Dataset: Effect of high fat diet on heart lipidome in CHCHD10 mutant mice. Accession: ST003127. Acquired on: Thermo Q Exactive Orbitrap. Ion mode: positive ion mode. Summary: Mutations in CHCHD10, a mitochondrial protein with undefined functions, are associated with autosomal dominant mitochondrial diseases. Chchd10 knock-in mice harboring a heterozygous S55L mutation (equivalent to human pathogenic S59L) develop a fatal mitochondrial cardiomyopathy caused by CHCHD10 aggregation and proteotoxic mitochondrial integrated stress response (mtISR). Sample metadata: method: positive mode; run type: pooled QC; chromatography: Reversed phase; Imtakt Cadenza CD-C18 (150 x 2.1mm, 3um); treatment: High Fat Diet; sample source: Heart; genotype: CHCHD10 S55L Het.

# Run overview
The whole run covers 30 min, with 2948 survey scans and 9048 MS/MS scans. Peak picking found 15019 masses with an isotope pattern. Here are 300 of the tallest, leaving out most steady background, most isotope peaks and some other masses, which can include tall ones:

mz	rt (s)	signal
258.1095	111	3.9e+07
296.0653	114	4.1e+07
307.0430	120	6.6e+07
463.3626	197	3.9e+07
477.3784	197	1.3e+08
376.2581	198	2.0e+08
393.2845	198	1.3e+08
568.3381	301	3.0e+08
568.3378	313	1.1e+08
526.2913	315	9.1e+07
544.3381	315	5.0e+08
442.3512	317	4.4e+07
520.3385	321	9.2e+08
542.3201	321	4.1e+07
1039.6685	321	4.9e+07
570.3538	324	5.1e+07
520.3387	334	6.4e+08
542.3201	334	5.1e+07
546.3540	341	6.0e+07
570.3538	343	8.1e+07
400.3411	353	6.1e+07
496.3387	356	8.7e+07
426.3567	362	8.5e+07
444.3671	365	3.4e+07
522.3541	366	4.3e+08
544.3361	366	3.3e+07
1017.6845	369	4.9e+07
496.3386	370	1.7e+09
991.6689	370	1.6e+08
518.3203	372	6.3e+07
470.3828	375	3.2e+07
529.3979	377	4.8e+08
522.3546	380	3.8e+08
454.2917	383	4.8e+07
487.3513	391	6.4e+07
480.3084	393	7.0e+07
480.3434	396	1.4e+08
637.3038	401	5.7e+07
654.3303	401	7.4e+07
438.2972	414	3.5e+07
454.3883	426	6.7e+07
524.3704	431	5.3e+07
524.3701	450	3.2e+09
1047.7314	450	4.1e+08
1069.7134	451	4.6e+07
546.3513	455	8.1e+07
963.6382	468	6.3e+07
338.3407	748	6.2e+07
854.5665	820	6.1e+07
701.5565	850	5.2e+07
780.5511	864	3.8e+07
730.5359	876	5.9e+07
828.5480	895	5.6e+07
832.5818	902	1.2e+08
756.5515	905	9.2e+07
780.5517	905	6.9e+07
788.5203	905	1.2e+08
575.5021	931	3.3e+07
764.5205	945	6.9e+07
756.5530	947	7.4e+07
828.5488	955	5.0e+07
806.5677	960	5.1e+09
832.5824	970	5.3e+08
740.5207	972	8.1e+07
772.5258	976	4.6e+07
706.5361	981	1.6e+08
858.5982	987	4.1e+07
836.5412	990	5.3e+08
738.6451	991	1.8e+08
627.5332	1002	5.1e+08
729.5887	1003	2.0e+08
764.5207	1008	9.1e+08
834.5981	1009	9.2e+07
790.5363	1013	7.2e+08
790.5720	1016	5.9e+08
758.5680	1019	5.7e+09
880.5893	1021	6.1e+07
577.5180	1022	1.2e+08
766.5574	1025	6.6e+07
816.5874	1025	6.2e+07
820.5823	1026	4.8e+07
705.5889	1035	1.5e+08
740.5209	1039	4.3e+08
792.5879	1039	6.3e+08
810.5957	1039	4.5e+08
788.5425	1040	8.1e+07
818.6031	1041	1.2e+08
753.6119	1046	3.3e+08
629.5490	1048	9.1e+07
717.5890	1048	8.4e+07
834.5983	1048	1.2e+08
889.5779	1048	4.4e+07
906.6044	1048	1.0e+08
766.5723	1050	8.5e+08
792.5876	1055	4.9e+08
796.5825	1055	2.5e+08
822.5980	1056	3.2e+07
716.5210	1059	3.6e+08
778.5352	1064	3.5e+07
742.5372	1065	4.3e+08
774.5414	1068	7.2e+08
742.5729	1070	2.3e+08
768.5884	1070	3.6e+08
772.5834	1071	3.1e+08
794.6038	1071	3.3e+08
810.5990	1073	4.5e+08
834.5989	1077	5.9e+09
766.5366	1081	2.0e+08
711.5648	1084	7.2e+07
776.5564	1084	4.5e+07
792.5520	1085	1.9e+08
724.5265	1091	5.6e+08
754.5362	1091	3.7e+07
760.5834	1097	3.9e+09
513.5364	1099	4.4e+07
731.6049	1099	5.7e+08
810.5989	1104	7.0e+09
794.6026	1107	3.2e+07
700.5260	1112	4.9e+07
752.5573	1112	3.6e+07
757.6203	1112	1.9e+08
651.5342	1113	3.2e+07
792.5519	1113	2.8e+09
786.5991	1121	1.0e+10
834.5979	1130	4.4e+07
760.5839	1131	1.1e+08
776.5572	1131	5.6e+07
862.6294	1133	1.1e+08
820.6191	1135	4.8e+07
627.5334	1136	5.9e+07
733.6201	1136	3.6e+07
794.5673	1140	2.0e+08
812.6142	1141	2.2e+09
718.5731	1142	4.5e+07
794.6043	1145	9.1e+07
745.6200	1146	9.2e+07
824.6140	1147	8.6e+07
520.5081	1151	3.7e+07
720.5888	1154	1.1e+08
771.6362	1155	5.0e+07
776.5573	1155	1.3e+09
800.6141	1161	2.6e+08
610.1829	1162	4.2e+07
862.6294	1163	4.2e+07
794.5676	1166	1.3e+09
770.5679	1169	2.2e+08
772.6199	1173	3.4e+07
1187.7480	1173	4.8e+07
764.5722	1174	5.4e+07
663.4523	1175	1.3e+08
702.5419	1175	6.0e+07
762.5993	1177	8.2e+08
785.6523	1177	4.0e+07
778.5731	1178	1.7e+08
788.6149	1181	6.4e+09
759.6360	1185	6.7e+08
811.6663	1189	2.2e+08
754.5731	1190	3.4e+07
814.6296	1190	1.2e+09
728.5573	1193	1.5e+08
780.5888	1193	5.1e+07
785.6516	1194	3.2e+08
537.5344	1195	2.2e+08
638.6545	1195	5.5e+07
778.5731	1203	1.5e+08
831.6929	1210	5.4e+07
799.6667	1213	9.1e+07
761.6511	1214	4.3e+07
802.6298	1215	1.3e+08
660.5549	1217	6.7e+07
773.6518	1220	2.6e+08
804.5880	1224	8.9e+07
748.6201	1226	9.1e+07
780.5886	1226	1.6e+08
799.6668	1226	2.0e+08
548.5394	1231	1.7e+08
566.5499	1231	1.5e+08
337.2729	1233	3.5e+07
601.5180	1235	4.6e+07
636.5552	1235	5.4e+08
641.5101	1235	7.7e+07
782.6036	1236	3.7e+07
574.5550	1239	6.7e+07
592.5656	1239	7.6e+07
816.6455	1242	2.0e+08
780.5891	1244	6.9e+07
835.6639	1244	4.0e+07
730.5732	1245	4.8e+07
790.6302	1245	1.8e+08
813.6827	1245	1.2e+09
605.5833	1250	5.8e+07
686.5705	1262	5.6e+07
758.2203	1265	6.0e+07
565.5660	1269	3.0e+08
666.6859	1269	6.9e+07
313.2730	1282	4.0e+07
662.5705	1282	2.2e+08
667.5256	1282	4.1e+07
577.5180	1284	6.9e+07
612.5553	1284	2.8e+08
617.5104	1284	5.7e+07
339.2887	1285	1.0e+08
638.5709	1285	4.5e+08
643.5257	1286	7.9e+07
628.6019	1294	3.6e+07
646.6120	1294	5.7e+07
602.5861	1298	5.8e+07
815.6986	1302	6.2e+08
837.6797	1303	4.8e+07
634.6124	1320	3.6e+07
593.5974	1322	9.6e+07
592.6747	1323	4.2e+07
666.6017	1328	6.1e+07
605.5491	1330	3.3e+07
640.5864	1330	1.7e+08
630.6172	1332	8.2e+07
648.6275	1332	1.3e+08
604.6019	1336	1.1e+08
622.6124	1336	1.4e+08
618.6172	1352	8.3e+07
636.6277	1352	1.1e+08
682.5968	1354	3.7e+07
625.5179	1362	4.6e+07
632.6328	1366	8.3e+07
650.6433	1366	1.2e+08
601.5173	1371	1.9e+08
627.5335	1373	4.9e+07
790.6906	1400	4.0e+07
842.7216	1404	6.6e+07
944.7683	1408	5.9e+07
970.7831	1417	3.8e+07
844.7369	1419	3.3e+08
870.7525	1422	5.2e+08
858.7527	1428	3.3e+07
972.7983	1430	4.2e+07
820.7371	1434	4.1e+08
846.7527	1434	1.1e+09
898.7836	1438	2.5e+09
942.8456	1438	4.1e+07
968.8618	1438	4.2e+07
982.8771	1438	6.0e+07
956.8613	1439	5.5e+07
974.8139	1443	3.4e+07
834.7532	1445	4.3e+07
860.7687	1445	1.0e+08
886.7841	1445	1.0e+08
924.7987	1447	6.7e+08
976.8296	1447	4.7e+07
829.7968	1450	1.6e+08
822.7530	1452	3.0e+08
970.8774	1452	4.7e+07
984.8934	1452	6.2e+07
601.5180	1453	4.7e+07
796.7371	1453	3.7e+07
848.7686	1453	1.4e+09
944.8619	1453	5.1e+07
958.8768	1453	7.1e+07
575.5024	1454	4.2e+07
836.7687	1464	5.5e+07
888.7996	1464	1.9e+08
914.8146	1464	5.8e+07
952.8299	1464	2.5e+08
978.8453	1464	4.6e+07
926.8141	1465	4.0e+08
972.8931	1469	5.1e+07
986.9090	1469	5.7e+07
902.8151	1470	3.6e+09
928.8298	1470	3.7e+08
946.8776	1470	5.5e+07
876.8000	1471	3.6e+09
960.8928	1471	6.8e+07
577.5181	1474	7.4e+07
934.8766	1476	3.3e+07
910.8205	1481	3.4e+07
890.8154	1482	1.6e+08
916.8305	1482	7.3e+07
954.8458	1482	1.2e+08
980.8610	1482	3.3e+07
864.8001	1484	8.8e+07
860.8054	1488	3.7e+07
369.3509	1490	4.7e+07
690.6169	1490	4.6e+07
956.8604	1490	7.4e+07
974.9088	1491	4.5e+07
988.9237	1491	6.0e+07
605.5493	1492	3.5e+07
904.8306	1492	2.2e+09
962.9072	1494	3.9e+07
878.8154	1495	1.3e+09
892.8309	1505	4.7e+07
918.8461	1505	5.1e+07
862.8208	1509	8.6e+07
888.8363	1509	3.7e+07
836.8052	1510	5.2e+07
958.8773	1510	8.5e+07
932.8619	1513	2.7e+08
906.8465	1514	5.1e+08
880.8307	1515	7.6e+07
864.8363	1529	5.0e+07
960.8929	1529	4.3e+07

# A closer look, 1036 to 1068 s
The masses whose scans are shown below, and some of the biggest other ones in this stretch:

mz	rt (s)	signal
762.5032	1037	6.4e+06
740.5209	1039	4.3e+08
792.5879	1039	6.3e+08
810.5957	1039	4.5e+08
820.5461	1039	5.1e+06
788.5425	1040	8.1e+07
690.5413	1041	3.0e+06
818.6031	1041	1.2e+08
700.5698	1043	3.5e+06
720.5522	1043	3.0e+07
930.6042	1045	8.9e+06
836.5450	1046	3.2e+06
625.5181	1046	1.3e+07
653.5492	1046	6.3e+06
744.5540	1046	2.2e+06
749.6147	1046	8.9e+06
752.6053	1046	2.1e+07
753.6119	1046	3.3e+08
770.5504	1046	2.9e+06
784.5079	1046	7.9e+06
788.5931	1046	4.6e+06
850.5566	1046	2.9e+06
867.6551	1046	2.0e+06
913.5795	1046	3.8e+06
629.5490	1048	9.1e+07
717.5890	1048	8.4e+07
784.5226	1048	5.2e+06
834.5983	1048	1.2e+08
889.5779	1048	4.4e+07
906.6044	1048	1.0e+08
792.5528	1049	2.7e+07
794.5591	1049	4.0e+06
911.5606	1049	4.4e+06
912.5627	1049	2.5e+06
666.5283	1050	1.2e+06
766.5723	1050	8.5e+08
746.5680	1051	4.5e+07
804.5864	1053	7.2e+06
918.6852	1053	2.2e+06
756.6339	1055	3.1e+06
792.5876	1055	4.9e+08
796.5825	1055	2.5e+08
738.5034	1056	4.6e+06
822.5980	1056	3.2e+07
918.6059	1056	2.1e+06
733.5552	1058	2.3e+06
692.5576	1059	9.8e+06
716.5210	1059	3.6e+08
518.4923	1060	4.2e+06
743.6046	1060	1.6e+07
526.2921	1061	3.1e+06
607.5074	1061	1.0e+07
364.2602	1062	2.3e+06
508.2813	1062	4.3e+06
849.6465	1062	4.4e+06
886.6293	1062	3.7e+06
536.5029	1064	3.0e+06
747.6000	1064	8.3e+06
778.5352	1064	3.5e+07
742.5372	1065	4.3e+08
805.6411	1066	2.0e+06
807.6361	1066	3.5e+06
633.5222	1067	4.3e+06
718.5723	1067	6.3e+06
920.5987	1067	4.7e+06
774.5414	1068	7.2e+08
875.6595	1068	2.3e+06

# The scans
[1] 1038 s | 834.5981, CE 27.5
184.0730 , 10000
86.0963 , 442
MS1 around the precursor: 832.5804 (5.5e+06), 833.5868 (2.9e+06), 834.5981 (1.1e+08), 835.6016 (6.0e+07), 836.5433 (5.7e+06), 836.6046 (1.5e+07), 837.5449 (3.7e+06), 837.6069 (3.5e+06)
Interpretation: [M+H]+ of PC 40:6, C48H84NO8P.
Fragment ions:
- m/z 86.0963 C5H12N+

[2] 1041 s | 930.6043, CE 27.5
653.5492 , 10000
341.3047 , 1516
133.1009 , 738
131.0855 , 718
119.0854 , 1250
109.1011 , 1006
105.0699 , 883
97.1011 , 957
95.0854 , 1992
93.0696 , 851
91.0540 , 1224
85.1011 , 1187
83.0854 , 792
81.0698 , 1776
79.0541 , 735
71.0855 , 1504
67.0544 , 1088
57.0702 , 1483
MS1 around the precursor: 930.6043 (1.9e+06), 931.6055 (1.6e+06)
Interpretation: Fragments are those of a phosphatidylinositol. Mass fits PI 40:5, C49H85O13P, as [M+NH4]+. Only the total of carbons and double bonds is known.
Fragment ions:
- m/z 57.0702 C4H9+
- m/z 67.0544 C5H7+
- m/z 71.0855 C5H11+
- m/z 79.0541 C6H7+
- m/z 81.0698 C6H9+
- m/z 83.0854 C6H11+
- m/z 85.1011 C6H13+
- m/z 91.0540 C7H7+
- m/z 93.0696 C7H9+
- m/z 95.0854 C7H11+
- m/z 97.1011 C7H13+
- m/z 105.0699 C8H9+
- m/z 109.1011 C8H13+
- m/z 119.0854 C9H11+
- m/z 131.0855 C10H11+
- m/z 133.1009 C10H13+
- m/z 341.3047 C21H41O3+

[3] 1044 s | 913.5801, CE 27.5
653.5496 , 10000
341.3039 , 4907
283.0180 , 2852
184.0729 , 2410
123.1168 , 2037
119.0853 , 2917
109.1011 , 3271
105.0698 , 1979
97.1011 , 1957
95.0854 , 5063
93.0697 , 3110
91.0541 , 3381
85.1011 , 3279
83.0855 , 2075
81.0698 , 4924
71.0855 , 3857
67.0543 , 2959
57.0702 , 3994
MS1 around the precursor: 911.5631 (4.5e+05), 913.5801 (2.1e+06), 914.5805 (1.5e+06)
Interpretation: Comes out with scan 2, and the two masses fit one molecule, C49H85O13P, as [M+NH4]+ there and [M+H]+ here. [M+H]+ of PI 40:5, C49H85O13P.
Fragment ions:
- m/z 57.0702 C4H9+
- m/z 67.0543 C5H7+
- m/z 71.0855 C5H11+
- m/z 81.0698 C6H9+
- m/z 83.0855 C6H11+
- m/z 85.1011 C6H13+
- m/z 91.0541 C7H7+
- m/z 93.0697 C7H9+
- m/z 95.0854 C7H11+
- m/z 97.1011 C7H13+
- m/z 105.0698 C8H9+
- m/z 109.1011 C8H13+
- m/z 119.0853 C9H11+
- m/z 123.1168 C9H15+
- m/z 341.3039 C21H41O3+
- m/z 653.5496 C43H73O4+

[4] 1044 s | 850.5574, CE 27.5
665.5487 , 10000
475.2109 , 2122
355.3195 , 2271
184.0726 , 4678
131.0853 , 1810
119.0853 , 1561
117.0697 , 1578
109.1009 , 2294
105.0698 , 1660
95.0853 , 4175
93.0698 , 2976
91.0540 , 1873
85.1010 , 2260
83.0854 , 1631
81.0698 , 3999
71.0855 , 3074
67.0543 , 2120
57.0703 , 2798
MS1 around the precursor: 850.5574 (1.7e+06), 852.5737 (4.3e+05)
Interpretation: Fragments are those of a phosphatidylserine. Mass fits PS 41:6, C47H80NO10P, as [M+H]+.
Fragment ions:
- m/z 57.0703 C4H9+
- m/z 67.0543 C5H7+
- m/z 71.0855 C5H11+
- m/z 81.0698 C6H9+
- m/z 83.0854 C6H11+
- m/z 85.1010 C6H13+
- m/z 91.0540 C7H7+
- m/z 93.0698 C7H9+
- m/z 95.0853 C7H11+
- m/z 105.0698 C8H9+
- m/z 109.1009 C8H13+
- m/z 117.0697 C9H9+
- m/z 119.0853 C9H11+
- m/z 131.0853 C10H11+
- m/z 355.3195 C22H43O3+
- m/z 475.2109 C25H34NO6P+•

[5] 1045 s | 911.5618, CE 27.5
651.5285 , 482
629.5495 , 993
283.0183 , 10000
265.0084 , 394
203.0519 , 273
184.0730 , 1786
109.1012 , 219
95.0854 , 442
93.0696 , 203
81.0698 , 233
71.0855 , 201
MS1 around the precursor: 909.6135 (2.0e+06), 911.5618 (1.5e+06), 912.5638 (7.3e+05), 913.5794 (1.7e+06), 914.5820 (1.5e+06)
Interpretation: [M+Na]+ of PI 38:3, C47H85O13P.
Fragment ions:
- m/z 95.0854 C7H11+
- m/z 283.0183 C6H13NaO9P+
- m/z 629.5495 C41H73O4+

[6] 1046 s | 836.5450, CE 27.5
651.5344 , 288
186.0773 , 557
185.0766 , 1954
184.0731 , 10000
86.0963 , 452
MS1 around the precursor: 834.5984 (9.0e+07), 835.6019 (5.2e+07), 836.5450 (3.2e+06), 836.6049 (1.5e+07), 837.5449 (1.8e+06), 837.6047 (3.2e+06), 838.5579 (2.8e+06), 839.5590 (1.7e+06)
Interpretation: Likely formula C46H78NO10P ([M+H]+, ion C46H79NO10P+). A better scan would help confirm this. The spectrum may be mixed.
Fragment ions:
- m/z 86.0963 C5H12N+

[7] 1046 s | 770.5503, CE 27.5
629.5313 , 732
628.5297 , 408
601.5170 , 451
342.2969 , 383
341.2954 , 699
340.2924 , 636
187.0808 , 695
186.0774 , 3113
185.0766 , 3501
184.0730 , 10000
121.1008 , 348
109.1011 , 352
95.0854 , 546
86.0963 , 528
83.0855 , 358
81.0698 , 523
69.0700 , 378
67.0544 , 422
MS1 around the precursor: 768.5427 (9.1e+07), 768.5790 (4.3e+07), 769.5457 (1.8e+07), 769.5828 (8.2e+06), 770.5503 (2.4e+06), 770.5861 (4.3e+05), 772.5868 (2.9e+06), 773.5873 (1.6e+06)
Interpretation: Low-mass fragments fit 95.0854 C7H11+, 86.0963 C5H12N+, 81.0698 C6H9+.

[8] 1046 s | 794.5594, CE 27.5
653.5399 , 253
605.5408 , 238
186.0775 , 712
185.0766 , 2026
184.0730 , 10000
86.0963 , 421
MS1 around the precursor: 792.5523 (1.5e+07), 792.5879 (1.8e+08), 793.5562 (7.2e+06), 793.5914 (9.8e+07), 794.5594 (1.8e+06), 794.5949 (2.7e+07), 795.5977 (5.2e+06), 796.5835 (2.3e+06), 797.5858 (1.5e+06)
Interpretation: Ion formula probably C45H79NO8P+. The spectrum may be mixed.

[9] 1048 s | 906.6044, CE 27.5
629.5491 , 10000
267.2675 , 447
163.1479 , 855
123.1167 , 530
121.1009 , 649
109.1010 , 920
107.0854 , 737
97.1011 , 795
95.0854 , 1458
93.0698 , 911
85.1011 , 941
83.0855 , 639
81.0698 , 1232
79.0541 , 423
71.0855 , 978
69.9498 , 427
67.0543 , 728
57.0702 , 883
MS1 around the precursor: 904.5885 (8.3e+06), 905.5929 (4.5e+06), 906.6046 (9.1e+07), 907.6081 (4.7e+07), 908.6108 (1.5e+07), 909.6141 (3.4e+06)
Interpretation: Comes out with scan 5, and the two masses fit one molecule, C47H85O13P, as [M+Na]+ there and [M+NH4]+ here. Lipid: PI 38:3 (C47H85O13P, [M+NH4]+).
Fragment ions:
- m/z 57.0702 C4H9+
- m/z 67.0543 C5H7+
- m/z 71.0855 C5H11+
- m/z 79.0541 C6H7+
- m/z 81.0698 C6H9+
- m/z 83.0855 C6H11+
- m/z 85.1011 C6H13+
- m/z 93.0698 C7H9+
- m/z 95.0854 C7H11+
- m/z 97.1011 C7H13+
- m/z 107.0854 C8H11+
- m/z 109.1010 C8H13+
- m/z 121.1009 C9H13+
- m/z 123.1167 C9H15+
- m/z 163.1479 C12H19+
- m/z 267.2675 C18H35O+
- m/z 629.5491 C41H73O4+

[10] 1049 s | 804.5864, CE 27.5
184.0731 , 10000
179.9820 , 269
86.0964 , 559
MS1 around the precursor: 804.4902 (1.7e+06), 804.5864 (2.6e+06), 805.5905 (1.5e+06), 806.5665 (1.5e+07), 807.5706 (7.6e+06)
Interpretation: Composition C47H83NO7P+; not identified further.
Fragment ions:
- m/z 86.0964 C5H12N+

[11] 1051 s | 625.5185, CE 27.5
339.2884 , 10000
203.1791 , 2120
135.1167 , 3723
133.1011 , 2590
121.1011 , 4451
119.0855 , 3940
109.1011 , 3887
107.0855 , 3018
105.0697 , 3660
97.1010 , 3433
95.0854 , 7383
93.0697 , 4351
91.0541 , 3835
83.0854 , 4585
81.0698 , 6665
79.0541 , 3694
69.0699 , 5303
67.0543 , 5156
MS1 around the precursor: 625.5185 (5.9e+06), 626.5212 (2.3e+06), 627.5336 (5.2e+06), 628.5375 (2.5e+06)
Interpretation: Likely formula C41H70O5 ([M+H-H2O]+, ion C41H69O4+). Class: Glycerolipids.
Fragment ions:
- m/z 67.0543 C5H7+
- m/z 69.0699 C5H9+
- m/z 79.0541 C6H7+
- m/z 81.0698 C6H9+
- m/z 83.0854 C6H11+
- m/z 91.0541 C7H7+
- m/z 93.0697 C7H9+
- m/z 95.0854 C7H11+
- m/z 97.1010 C7H13+
- m/z 105.0697 C8H9+
- m/z 107.0855 C8H11+
- m/z 109.1011 C8H13+
- m/z 119.0855 C9H11+
- m/z 121.1011 C9H13+
- m/z 133.1011 C10H13+
- m/z 135.1167 C10H15+
- m/z 203.1791 C15H23+
- m/z 339.2884 C21H39O3+

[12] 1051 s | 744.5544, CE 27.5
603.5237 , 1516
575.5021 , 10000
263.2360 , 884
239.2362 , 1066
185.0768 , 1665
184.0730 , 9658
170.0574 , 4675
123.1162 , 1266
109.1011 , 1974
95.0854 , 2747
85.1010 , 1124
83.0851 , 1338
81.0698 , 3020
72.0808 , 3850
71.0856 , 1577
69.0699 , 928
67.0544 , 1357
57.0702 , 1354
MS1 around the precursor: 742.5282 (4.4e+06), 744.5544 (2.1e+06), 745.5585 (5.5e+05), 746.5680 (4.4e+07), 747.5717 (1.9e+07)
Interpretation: Composition C41H79NO8P+; not identified further.
Fragment ions:
- m/z 57.0702 C4H9+
- m/z 67.0544 C5H7+
- m/z 69.0699 C5H9+
- m/z 71.0856 C5H11+
- m/z 72.0808 C4H10N+
- m/z 81.0698 C6H9+
- m/z 83.0851 C6H11+
- m/z 85.1010 C6H13+
- m/z 95.0854 C7H11+
- m/z 109.1011 C8H13+
- m/z 123.1162 C9H15+
- m/z 170.0574 C4H13NO4P+
- m/z 239.2362 C16H31O+
- m/z 263.2360 C18H31O+
- m/z 575.5021 C37H67O4+

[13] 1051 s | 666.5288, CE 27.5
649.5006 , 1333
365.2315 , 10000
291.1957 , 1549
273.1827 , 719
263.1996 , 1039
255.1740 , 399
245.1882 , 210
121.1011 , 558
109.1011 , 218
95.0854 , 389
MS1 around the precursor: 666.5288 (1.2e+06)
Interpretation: Ion C39H72NO7+; neutral C39H68O7, RDBE 6; structure open.
Fragment ions:
- m/z 121.1011 C9H13+
- m/z 263.1996 C17H27O2+
- m/z 291.1957 C18H27O3+
- m/z 365.2315 C21H33O5+
- m/z 649.5006 C39H69O7+ (loss of NH3)

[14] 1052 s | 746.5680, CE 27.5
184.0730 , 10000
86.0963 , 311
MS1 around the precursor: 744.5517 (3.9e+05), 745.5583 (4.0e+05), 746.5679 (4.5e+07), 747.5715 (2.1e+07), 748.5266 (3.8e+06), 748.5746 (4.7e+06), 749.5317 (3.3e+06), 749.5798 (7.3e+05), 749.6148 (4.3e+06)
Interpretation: Likely formula C41H80NO8P ([M+H]+, ion C41H81NO8P+). Class: Glycerophospholipids.

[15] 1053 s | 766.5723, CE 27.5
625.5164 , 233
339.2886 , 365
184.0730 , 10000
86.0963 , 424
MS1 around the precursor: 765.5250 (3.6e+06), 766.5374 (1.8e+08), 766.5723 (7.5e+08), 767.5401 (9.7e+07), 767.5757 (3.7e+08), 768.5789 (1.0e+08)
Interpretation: Level 3: PC O-36:5 | C44H80NO7P | [M+H]+.
Fragment ions:
- m/z 86.0963 C5H12N+

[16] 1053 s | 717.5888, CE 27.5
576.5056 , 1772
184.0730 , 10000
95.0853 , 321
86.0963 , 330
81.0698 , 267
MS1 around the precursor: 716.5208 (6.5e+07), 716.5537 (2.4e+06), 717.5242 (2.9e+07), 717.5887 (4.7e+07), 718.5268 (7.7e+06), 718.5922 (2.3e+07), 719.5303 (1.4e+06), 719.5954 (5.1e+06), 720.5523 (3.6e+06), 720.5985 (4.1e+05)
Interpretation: SM 35:1;O2, C40H81N2O6P, [M+H]+; sphingomyelin by its class-specific fragments.

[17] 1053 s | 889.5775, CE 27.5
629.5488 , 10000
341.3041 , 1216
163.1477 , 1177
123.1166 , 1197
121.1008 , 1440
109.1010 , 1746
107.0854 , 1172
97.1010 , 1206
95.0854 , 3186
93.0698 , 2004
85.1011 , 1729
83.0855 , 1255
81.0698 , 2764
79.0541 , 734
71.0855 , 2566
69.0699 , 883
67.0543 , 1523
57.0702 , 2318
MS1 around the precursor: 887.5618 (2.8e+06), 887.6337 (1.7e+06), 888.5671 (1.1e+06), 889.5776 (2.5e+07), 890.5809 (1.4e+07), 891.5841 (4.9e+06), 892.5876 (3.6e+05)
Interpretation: Appears at about the same time as scan 5, and the two masses fit one molecule, C47H85O13P, as [M+Na]+ there and [M+H]+ here. The ion is then C47H86O13P+.
Fragment ions:
- m/z 57.0702 C4H9+
- m/z 67.0543 C5H7+
- m/z 69.0699 C5H9+
- m/z 71.0855 C5H11+
- m/z 79.0541 C6H7+
- m/z 81.0698 C6H9+
- m/z 83.0855 C6H11+
- m/z 85.1011 C6H13+
- m/z 93.0698 C7H9+
- m/z 95.0854 C7H11+
- m/z 97.1010 C7H13+
- m/z 107.0854 C8H11+
- m/z 109.1010 C8H13+
- m/z 121.1008 C9H13+
- m/z 123.1166 C9H15+
- m/z 163.1477 C12H19+
- m/z 341.3041 C21H41O3+
- m/z 629.5488 C41H73O4+

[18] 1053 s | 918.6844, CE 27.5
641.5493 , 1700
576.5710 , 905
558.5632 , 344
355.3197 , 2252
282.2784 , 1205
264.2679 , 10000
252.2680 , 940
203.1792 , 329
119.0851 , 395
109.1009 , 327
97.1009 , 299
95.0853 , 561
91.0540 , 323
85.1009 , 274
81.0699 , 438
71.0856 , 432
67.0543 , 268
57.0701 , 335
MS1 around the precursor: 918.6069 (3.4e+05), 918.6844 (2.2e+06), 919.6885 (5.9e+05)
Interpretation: Likely formula C50H95NO13 ([M+H]+, ion C50H96NO13+). Class: Sphingolipids.
Fragment ions:
- m/z 71.0856 C5H11+
- m/z 81.0699 C6H9+
- m/z 95.0853 C7H11+
- m/z 252.2680 C17H34N+
- m/z 264.2679 C18H34N+
- m/z 282.2784 C18H36NO+
- m/z 355.3197 C22H43O3+
- m/z 576.5710 C38H74NO2+

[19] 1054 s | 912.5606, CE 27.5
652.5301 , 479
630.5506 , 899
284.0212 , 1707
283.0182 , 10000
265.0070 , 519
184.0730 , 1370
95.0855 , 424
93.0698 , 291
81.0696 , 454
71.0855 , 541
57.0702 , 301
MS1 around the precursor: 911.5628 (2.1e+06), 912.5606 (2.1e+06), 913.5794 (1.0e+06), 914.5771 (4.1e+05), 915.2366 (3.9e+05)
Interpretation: Probably PI 38:3, C47H85O13P, as [M+Na]+. What was isolated is the M+1 isotope of that ion.

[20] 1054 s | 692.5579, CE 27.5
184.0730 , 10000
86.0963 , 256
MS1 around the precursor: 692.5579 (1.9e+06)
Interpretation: [M+H]+ of PC O-30:0, C38H78NO7P.

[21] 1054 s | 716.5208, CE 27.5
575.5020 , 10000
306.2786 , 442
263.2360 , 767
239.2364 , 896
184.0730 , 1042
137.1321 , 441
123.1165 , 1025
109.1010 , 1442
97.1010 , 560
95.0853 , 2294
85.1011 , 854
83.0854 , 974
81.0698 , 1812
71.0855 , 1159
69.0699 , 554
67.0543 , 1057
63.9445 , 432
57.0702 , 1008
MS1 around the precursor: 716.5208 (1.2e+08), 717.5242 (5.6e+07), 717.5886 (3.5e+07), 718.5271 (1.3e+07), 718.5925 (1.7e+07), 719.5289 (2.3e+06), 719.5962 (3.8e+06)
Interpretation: Composition C39H75NO8P+; not identified further.
Fragment ions:
- m/z 57.0702 C4H9+
- m/z 67.0543 C5H7+
- m/z 69.0699 C5H9+
- m/z 71.0855 C5H11+
- m/z 81.0698 C6H9+
- m/z 83.0854 C6H11+
- m/z 85.1011 C6H13+
- m/z 95.0853 C7H11+
- m/z 97.1010 C7H13+
- m/z 109.1010 C8H13+
- m/z 123.1165 C9H15+
- m/z 137.1321 C10H17+
- m/z 239.2364 C16H31O+
- m/z 263.2360 C18H31O+
- m/z 306.2786 C20H36NO+
- m/z 575.5020 C37H67O4+

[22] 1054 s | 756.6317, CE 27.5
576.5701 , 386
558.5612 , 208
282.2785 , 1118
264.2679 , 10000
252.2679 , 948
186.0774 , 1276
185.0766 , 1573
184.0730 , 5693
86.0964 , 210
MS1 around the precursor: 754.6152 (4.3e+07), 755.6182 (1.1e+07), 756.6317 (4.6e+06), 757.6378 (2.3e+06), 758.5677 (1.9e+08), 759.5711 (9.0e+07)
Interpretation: Level 3: HexCer 18:1;O2/20:0 | C44H85NO8 | [M+H]+.
Fragment ions:
- m/z 252.2679 C17H34N+
- m/z 264.2679 C18H34N+
- m/z 282.2785 C18H36NO+

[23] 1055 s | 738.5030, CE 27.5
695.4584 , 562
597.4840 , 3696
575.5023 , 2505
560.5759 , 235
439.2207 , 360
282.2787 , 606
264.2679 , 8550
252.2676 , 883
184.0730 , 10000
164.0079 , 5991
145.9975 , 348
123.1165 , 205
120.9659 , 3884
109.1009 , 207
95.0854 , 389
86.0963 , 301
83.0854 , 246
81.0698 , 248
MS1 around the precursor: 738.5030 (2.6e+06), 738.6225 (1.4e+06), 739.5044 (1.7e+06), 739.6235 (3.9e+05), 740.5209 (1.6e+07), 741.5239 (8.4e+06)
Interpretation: Ion formula probably C39H74NNaO8P+.
Fragment ions:
- m/z 164.0079 C2H8NNaO4P+
- m/z 252.2676 C17H34N+
- m/z 264.2679 C18H34N+
- m/z 282.2787 C18H36NO+
- m/z 597.4840 C37H66NaO4+

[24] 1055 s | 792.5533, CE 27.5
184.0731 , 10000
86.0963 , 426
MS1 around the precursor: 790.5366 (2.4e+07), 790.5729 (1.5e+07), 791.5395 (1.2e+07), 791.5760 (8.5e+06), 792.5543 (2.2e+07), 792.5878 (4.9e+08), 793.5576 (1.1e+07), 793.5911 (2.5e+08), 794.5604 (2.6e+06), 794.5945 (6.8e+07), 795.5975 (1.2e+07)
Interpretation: Ion formula probably C45H79NO8P+.
Fragment ions:
- m/z 86.0963 C5H12N+

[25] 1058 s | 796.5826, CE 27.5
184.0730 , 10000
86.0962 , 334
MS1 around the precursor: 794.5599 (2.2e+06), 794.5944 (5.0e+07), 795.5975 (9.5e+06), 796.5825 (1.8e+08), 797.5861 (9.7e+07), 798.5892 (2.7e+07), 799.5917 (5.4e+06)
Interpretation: Ion formula probably C45H83NO8P+.

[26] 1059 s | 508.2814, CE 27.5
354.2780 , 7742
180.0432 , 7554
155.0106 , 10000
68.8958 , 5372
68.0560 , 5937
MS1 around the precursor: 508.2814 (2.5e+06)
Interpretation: Composition C27H43NO6P+; not identified further. Another ion of the same compound would help confirm this.
Fragment ions:
- m/z 155.0106 C3H8O5P+
- m/z 354.2780 C24H36NO+

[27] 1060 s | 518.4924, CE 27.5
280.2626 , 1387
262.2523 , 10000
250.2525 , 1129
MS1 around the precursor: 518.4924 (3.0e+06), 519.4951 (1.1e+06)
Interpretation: Composition C34H64NO2+; not identified further.
Fragment ions:
- m/z 250.2525 C17H32N+
- m/z 262.2523 C18H32N+
- m/z 280.2626 C18H34NO+

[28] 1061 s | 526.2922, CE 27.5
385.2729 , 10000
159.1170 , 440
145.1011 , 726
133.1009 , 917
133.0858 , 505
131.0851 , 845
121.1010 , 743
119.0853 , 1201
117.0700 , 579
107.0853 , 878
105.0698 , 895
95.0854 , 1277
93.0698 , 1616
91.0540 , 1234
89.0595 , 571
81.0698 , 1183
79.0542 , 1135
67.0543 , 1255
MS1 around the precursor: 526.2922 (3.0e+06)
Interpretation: Lipid: LPE 22:6 (C27H44NO7P, [M+H]+).
Fragment ions:
- m/z 67.0543 C5H7+
- m/z 79.0542 C6H7+
- m/z 81.0698 C6H9+
- m/z 91.0540 C7H7+
- m/z 93.0698 C7H9+
- m/z 95.0854 C7H11+
- m/z 105.0698 C8H9+
- m/z 107.0853 C8H11+
- m/z 117.0700 C9H9+
- m/z 119.0853 C9H11+
- m/z 121.1010 C9H13+
- m/z 131.0851 C10H11+
- m/z 133.1009 C10H13+
- m/z 145.1011 C11H13+
- m/z 159.1170 C12H15+
- m/z 385.2729 C25H37O3+

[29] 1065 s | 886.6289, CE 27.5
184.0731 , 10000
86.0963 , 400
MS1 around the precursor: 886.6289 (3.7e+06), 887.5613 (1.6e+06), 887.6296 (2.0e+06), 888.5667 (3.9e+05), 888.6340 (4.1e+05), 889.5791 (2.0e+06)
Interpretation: Likely formula C52H88NO8P ([M+H]+, ion C52H89NO8P+).
Fragment ions:
- m/z 86.0963 C5H12N+

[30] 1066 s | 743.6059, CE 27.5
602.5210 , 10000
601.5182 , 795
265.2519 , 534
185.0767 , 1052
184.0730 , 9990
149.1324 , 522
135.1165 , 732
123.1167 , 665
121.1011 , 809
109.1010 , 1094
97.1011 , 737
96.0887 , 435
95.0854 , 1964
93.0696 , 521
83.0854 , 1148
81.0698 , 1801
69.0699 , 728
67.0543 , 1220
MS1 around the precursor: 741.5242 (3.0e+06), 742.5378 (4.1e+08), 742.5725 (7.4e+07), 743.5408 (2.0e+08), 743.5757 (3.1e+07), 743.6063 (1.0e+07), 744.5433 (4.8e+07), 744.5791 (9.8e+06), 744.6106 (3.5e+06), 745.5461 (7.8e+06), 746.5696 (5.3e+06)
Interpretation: Ion formula probably C42H84N2O6P+. The spectrum may be mixed.
Fragment ions:
- m/z 67.0543 C5H7+
- m/z 69.0699 C5H9+
- m/z 81.0698 C6H9+
- m/z 83.0854 C6H11+
- m/z 93.0696 C7H9+
- m/z 95.0854 C7H11+
- m/z 97.1011 C7H13+
- m/z 109.1010 C8H13+
- m/z 121.1011 C9H13+
- m/z 123.1167 C9H15+
- m/z 135.1165 C10H15+
- m/z 149.1324 C11H17+
- m/z 265.2519 C18H33O+

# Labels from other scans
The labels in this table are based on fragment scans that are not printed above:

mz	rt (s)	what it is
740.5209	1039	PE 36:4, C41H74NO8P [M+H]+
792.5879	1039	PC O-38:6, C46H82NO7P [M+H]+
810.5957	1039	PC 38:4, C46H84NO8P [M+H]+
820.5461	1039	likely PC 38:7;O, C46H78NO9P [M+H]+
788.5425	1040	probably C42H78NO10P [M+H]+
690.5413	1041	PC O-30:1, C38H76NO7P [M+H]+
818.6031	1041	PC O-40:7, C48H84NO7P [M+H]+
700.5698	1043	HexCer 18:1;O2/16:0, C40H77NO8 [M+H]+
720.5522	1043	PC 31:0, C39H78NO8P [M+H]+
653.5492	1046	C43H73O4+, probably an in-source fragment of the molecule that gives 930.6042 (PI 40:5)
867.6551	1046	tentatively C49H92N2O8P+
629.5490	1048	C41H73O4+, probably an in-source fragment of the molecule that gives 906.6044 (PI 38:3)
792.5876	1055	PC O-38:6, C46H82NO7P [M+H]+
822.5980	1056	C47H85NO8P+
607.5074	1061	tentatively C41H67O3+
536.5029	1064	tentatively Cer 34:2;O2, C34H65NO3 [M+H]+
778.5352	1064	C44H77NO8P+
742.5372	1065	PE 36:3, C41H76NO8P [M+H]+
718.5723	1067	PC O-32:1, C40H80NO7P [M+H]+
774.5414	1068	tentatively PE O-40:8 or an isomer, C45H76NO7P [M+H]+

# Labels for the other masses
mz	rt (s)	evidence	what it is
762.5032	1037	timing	probably [M+Na]+ of the molecule that gives 740.5209 (PE 36:4)
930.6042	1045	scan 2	PI 40:5, C49H85O13P [M+NH4]+
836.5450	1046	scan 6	probably C46H78NO10P [M+H]+ (the spectrum may be mixed)
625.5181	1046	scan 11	probably C41H70O5 [M+H-H2O]+
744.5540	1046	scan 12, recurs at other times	C41H79NO8P+ (perhaps background, or a peak's tail)
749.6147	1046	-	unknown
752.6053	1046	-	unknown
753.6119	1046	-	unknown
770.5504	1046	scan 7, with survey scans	probably an isotope peak of 766.5369
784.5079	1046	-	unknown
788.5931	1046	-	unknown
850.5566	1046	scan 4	PS 41:6, C47H80NO10P [M+H]+
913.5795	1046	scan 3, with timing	probably [M+H]+ of the molecule that gives 930.6042 (PI 40:5)
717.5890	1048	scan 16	SM 35:1;O2, C40H81N2O6P [M+H]+
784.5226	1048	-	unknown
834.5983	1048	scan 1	PC 40:6, C48H84NO8P [M+H]+
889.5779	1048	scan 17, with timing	probably [M+H]+ of the molecule that gives 906.6044 (PI 38:3)
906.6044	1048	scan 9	PI 38:3, C47H85O13P [M+NH4]+
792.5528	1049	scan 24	tentatively C45H79NO8P+
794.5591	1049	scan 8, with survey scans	probably an isotope peak of 792.5528
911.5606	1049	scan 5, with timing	probably [M+Na]+ of the molecule that gives 906.6044 (PI 38:3)
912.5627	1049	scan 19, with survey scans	probably an isotope peak of 911.5606
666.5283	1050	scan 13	C39H72NO7+
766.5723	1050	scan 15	PC O-36:5, C44H80NO7P [M+H]+
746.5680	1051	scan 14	probably C41H80NO8P [M+H]+
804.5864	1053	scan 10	C47H83NO7P+
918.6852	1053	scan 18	probably C50H95NO13 [M+H]+
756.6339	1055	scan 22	HexCer 18:1;O2/20:0, C44H85NO8 [M+H]+
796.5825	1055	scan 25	tentatively C45H83NO8P+
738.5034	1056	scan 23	tentatively C39H74NNaO8P+
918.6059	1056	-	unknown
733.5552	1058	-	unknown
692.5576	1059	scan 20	PC O-30:0, C38H78NO7P [M+H]+
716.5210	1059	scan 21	C39H75NO8P+
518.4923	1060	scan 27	C34H64NO2+
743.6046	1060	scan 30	tentatively C42H84N2O6P+ (the spectrum may be mixed)
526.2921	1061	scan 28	LPE 22:6, C27H44NO7P [M+H]+
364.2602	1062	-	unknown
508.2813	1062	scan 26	probably C27H43NO6P+
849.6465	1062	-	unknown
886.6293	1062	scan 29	probably C52H88NO8P [M+H]+
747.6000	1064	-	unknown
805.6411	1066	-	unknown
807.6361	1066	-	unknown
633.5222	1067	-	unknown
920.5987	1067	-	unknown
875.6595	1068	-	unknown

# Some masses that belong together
- At 1039 s, 2 masses probably come from one molecule, PE 36:4 (C41H74NO8P): 740.5209 [M+H]+ and 762.5032 [M+Na]+.
- At 1045 s, 3 masses probably come from one molecule, PI 40:5 (C49H85O13P): 930.6042 [M+NH4]+, 913.5795 [M+H]+ and 653.5492 fragment.
- At 1048 s, 4 masses probably come from one molecule, PI 38:3 (C47H85O13P): 906.6044 [M+NH4]+, 889.5779 [M+H]+, 911.5606 [M+Na]+ and 629.5490 fragment.